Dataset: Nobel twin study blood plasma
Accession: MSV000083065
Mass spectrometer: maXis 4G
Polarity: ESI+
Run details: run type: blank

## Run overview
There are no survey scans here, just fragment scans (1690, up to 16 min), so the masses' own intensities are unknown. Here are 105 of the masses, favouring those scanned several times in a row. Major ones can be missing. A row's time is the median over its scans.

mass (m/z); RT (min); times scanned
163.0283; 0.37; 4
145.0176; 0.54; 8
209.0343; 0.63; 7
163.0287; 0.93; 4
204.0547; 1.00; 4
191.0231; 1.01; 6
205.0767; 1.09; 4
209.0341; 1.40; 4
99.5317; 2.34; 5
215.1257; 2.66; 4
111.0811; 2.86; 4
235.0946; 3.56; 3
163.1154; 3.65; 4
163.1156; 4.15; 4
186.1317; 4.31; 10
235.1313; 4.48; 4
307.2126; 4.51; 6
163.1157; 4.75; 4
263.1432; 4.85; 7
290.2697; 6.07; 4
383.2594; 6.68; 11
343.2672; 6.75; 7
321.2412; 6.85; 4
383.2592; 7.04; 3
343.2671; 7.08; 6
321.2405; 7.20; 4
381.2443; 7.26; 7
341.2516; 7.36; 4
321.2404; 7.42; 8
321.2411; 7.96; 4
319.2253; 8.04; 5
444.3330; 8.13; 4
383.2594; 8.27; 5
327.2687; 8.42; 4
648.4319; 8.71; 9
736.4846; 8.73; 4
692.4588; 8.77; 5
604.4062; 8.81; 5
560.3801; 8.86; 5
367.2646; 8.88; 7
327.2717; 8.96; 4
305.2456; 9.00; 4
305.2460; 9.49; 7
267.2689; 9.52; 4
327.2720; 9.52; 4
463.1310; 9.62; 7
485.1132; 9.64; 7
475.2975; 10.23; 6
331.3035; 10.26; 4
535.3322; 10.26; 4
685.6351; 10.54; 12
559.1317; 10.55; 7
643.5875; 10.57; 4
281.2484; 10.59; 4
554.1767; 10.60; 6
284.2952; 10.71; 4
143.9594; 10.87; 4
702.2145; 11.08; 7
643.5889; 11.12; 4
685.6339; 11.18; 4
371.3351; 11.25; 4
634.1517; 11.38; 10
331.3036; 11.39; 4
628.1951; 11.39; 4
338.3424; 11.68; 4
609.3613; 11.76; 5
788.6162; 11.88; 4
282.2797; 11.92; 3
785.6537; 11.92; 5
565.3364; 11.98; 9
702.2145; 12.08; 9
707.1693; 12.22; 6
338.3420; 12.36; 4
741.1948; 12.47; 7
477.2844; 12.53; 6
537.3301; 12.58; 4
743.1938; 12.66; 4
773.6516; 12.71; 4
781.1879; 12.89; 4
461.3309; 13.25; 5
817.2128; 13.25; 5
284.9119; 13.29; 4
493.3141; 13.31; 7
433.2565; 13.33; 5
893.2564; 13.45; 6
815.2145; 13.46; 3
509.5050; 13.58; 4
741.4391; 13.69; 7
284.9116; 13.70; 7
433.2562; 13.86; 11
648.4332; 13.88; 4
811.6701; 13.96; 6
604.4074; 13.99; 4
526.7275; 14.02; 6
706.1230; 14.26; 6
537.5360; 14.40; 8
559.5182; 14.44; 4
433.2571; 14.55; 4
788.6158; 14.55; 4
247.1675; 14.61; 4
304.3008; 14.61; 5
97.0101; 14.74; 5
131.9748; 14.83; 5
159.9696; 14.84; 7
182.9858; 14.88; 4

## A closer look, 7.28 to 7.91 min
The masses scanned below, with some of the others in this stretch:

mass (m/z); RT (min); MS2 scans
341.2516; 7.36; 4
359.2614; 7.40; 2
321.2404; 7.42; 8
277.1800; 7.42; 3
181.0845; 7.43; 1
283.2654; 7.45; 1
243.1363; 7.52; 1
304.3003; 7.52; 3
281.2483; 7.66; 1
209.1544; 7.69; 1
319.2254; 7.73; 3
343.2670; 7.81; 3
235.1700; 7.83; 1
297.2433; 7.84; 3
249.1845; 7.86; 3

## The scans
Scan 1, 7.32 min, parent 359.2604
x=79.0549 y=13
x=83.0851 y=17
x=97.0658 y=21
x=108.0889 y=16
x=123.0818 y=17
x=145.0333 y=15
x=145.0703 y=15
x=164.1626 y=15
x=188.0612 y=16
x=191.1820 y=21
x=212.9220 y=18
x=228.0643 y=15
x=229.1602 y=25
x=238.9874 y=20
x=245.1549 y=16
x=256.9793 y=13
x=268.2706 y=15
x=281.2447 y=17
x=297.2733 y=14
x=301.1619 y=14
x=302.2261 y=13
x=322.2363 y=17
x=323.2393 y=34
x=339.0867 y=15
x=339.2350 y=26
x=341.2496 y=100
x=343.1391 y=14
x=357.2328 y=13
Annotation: Neutral losses: H2O to 341.2496, 2 H2O to 323.2393. Fragments with one fitting formula: 83.0851 C6H11+, 79.0549 C6H7+. Candidate ion formulas, none certain: C20H39O3S+ 0.18. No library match.

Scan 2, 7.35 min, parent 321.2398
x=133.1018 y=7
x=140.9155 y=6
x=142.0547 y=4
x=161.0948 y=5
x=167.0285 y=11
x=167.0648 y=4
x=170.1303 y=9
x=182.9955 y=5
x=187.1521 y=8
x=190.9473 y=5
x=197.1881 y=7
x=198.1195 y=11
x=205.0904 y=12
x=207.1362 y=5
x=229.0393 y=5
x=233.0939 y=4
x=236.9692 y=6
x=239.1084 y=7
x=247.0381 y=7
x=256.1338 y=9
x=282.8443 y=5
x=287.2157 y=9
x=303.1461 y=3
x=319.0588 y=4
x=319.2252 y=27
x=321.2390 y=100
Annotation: Best ion formula, uncertain: C18H34NaO3+. Another ion of the same compound would help confirm this.

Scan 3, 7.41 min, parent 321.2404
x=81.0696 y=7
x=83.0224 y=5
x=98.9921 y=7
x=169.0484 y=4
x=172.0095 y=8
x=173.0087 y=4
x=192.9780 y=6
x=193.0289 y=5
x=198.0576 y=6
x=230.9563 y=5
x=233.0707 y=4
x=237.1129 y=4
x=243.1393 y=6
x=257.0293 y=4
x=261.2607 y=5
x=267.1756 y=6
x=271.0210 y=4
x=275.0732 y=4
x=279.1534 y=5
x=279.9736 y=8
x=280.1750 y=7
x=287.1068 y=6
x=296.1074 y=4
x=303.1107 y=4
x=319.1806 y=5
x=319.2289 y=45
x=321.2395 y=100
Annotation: Fragments with one fitting formula: 81.0696 C6H9+. Formula: undetermined. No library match.

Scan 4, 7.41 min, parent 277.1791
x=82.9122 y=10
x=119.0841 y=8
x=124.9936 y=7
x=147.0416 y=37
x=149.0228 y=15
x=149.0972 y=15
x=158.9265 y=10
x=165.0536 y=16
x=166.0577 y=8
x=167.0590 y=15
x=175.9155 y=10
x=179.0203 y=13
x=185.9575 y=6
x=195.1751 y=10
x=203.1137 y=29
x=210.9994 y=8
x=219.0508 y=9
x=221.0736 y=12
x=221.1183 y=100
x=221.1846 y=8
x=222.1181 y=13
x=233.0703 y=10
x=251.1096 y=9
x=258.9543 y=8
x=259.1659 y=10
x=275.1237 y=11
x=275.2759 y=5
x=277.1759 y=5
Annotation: Best ion formula, uncertain: C17H25O3+.

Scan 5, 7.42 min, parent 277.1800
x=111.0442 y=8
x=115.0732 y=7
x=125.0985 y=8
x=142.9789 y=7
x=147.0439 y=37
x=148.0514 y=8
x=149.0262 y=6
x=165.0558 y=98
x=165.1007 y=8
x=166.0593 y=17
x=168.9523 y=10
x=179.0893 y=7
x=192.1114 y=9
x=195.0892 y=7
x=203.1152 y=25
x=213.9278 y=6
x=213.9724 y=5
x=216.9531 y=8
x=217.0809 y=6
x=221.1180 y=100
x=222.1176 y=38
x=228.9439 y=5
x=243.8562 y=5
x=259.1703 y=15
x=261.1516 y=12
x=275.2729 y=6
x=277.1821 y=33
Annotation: Composition C17H25O3+; not identified further. A better scan would help confirm this.

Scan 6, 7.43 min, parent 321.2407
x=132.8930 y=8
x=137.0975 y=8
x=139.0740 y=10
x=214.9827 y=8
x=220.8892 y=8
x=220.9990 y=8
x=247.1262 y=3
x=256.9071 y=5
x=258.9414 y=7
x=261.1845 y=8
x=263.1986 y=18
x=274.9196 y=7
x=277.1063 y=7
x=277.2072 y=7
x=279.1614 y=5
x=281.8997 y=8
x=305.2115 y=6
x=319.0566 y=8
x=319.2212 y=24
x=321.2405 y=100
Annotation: Best ion formula, uncertain: C20H33O3+. A better scan would help confirm this.

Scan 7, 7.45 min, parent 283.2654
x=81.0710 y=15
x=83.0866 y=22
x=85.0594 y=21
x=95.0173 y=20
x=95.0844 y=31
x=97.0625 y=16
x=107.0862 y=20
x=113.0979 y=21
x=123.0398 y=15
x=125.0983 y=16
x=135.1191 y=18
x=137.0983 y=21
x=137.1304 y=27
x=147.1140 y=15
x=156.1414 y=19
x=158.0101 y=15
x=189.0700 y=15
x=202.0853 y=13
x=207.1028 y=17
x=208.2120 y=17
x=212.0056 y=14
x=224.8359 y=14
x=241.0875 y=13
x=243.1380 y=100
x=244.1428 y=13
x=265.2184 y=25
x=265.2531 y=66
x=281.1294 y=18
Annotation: Formula: undetermined. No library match.

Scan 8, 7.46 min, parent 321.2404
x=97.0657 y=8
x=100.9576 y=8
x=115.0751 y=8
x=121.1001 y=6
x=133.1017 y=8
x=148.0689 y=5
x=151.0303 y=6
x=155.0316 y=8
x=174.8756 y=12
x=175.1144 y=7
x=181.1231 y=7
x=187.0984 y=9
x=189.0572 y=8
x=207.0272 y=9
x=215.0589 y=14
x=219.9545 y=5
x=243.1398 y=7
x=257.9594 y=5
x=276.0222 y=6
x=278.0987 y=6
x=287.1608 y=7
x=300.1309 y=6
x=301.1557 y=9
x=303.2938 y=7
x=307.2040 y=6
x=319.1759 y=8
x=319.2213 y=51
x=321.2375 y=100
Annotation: Formula: undetermined. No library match.

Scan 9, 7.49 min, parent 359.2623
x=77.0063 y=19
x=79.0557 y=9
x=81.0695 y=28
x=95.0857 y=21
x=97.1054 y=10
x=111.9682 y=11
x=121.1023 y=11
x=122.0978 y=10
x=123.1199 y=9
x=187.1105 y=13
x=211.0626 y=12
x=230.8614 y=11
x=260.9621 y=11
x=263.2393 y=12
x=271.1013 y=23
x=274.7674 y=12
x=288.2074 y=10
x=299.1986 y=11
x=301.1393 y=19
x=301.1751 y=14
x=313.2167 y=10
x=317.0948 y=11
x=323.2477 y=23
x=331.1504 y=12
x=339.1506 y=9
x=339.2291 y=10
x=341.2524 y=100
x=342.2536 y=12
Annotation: Neutral losses: H2O to 341.2524. Fragments with one fitting formula: 95.0857 C7H11+, 81.0695 C6H9+. Candidate ion formulas, none certain: C20H39O3S+ 0.12. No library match.

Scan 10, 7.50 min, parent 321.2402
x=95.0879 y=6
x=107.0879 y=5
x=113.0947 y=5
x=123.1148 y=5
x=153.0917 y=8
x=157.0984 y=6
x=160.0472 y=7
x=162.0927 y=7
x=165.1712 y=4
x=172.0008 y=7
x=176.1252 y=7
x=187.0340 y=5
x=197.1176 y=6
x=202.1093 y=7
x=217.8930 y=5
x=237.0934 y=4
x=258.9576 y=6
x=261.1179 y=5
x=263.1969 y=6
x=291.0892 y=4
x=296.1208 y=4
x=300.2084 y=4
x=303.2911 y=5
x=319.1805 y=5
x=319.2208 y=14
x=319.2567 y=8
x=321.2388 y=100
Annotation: Composition C18H34NaO3+; not identified further. Another ion of the same compound would help confirm this.

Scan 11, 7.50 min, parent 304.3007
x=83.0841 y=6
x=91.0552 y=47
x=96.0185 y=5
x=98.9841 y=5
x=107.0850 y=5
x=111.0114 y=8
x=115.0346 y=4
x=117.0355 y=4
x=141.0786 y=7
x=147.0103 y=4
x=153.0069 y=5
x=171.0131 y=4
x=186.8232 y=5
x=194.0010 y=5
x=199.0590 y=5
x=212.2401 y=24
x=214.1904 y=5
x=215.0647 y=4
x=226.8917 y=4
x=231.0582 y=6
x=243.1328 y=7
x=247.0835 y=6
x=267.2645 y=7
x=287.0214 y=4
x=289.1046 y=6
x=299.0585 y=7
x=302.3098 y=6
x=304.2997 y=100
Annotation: [M]+ of C21H38N; a weak lead is Benzododecinium, CCCCCCCCCCCC[N+](C)(C)Cc1ccccc1 or something close to it.

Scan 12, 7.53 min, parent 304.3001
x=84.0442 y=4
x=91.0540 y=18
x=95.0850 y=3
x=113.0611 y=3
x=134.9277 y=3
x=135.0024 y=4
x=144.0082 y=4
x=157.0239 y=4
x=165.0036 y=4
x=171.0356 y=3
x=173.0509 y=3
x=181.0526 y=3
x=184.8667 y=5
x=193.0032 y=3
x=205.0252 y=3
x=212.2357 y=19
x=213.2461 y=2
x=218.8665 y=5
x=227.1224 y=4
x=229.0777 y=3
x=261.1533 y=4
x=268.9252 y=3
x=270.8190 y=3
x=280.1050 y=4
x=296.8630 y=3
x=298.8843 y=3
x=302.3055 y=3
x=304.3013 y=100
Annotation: Best ion formula, uncertain: C21H38N+.

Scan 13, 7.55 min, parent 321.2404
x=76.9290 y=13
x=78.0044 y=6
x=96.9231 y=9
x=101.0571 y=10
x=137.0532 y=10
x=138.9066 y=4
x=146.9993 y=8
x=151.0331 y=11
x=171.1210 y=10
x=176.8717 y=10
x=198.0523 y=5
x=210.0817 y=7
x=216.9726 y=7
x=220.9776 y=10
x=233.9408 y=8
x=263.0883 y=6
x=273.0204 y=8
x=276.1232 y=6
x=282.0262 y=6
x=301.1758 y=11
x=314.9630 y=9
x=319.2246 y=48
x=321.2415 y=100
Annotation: Best ion formula, uncertain: C20H33O3+. A better scan would help confirm this.

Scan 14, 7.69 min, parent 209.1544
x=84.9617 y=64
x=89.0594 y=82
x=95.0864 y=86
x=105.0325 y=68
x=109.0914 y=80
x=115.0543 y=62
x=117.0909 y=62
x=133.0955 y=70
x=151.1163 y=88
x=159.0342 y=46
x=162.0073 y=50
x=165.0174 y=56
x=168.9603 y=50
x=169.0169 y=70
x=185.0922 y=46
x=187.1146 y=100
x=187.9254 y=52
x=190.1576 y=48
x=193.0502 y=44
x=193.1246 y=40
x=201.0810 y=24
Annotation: Fragments with one fitting formula: 89.0594 C4H9O2+. Possible markers: 89.0594 (polyethylene glycol unit). Formula: undetermined. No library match.

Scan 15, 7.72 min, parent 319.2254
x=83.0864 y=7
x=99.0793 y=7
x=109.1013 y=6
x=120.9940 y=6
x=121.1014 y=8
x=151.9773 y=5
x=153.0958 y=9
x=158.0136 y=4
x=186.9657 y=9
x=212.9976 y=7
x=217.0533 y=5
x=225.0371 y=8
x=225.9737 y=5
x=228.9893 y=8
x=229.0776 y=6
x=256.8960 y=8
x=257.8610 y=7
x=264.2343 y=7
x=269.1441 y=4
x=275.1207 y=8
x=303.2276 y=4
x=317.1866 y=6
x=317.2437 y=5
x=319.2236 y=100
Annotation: Best ion formula, uncertain: C18H32NaO3+. Another ion of the same compound would help confirm this.

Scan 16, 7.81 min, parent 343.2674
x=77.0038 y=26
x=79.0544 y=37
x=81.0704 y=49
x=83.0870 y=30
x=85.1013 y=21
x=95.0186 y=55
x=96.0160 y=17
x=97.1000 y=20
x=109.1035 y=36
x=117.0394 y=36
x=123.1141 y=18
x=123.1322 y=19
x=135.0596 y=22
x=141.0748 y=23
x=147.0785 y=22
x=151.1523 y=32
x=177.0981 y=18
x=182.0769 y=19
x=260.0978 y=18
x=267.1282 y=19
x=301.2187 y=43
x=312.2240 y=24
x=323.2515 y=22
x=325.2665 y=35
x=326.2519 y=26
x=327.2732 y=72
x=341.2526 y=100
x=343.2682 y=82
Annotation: Neutral losses: CH5N to 312.2240. Fragments with one fitting formula: 85.1013 C6H13+, 81.0704 C6H9+, 79.0544 C6H7+. Formula: undetermined. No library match.

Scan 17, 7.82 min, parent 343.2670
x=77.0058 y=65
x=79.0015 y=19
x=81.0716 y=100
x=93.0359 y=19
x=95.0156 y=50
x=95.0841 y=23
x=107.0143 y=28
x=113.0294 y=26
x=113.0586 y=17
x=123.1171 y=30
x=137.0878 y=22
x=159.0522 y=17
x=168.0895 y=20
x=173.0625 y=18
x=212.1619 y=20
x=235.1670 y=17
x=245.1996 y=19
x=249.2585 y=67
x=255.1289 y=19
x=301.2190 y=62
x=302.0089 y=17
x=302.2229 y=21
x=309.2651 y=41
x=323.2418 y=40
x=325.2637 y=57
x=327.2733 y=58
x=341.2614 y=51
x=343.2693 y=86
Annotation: Neutral losses: C3H6 to 301.2190. Fragments with one fitting formula: 123.1171 C9H15+. Formula: undetermined. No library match.

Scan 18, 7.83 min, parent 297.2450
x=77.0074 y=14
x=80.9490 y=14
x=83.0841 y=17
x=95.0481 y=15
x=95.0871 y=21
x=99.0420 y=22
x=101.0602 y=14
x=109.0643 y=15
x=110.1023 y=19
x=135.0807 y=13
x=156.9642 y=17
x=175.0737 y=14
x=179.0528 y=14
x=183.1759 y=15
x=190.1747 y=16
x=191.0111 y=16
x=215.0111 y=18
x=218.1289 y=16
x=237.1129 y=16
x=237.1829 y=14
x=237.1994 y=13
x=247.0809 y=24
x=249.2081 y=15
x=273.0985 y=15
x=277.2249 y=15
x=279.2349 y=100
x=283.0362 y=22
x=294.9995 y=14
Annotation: Neutral losses: H2O to 279.2349. Formula: undetermined. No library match.

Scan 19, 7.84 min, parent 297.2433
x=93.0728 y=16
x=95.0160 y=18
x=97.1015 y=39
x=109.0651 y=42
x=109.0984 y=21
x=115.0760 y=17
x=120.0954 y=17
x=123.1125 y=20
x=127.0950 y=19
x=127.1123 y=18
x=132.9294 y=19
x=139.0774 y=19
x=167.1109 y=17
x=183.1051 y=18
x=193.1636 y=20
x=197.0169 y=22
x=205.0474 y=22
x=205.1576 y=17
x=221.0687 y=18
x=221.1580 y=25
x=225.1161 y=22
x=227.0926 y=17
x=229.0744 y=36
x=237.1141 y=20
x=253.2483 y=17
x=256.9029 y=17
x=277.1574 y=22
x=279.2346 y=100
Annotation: Best ion formula, uncertain: C18H33O3+. Much of the strong signal is not assigned to this ion.

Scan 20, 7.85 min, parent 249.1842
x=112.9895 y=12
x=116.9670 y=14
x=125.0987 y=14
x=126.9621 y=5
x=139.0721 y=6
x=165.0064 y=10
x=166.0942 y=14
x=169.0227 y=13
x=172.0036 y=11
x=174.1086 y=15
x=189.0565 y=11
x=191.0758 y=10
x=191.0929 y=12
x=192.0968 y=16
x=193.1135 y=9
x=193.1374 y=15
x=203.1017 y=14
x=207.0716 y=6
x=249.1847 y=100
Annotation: Best ion formula, uncertain: C16H25O2+. A better scan would help confirm this. Much of the strong signal is not assigned to this ion.

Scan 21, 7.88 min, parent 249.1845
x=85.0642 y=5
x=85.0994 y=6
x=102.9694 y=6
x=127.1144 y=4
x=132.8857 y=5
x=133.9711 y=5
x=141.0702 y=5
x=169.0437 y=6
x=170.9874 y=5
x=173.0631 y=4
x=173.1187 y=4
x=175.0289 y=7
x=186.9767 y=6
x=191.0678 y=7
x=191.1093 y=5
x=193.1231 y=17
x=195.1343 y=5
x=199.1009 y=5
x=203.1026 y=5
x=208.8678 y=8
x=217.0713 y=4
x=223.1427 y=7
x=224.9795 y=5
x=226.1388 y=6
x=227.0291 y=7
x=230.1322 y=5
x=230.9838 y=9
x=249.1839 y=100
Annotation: Best ion formula, uncertain: C16H25O2+.

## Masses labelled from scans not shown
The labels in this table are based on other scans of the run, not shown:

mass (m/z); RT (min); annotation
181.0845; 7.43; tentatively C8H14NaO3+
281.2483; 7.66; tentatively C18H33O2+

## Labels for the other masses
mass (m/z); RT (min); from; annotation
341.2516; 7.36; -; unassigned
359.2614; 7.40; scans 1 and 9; unassigned
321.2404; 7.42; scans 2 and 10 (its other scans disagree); tentatively C18H34NaO3+
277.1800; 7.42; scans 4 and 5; tentatively C17H25O3+
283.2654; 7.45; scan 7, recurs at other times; unassigned (perhaps background, or a peak's tail)
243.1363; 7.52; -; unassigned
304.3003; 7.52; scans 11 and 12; tentatively Benzododecinium or an isomer, C21H38N [M]+, usually a lab contaminant
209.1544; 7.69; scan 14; unassigned
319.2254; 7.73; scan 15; tentatively C18H32NaO3+
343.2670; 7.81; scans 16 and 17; unassigned
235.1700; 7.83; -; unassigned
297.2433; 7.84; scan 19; tentatively C18H33O3+ (the spectrum may be mixed)
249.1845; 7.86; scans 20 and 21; tentatively C16H25O2+ (the spectrum may be mixed)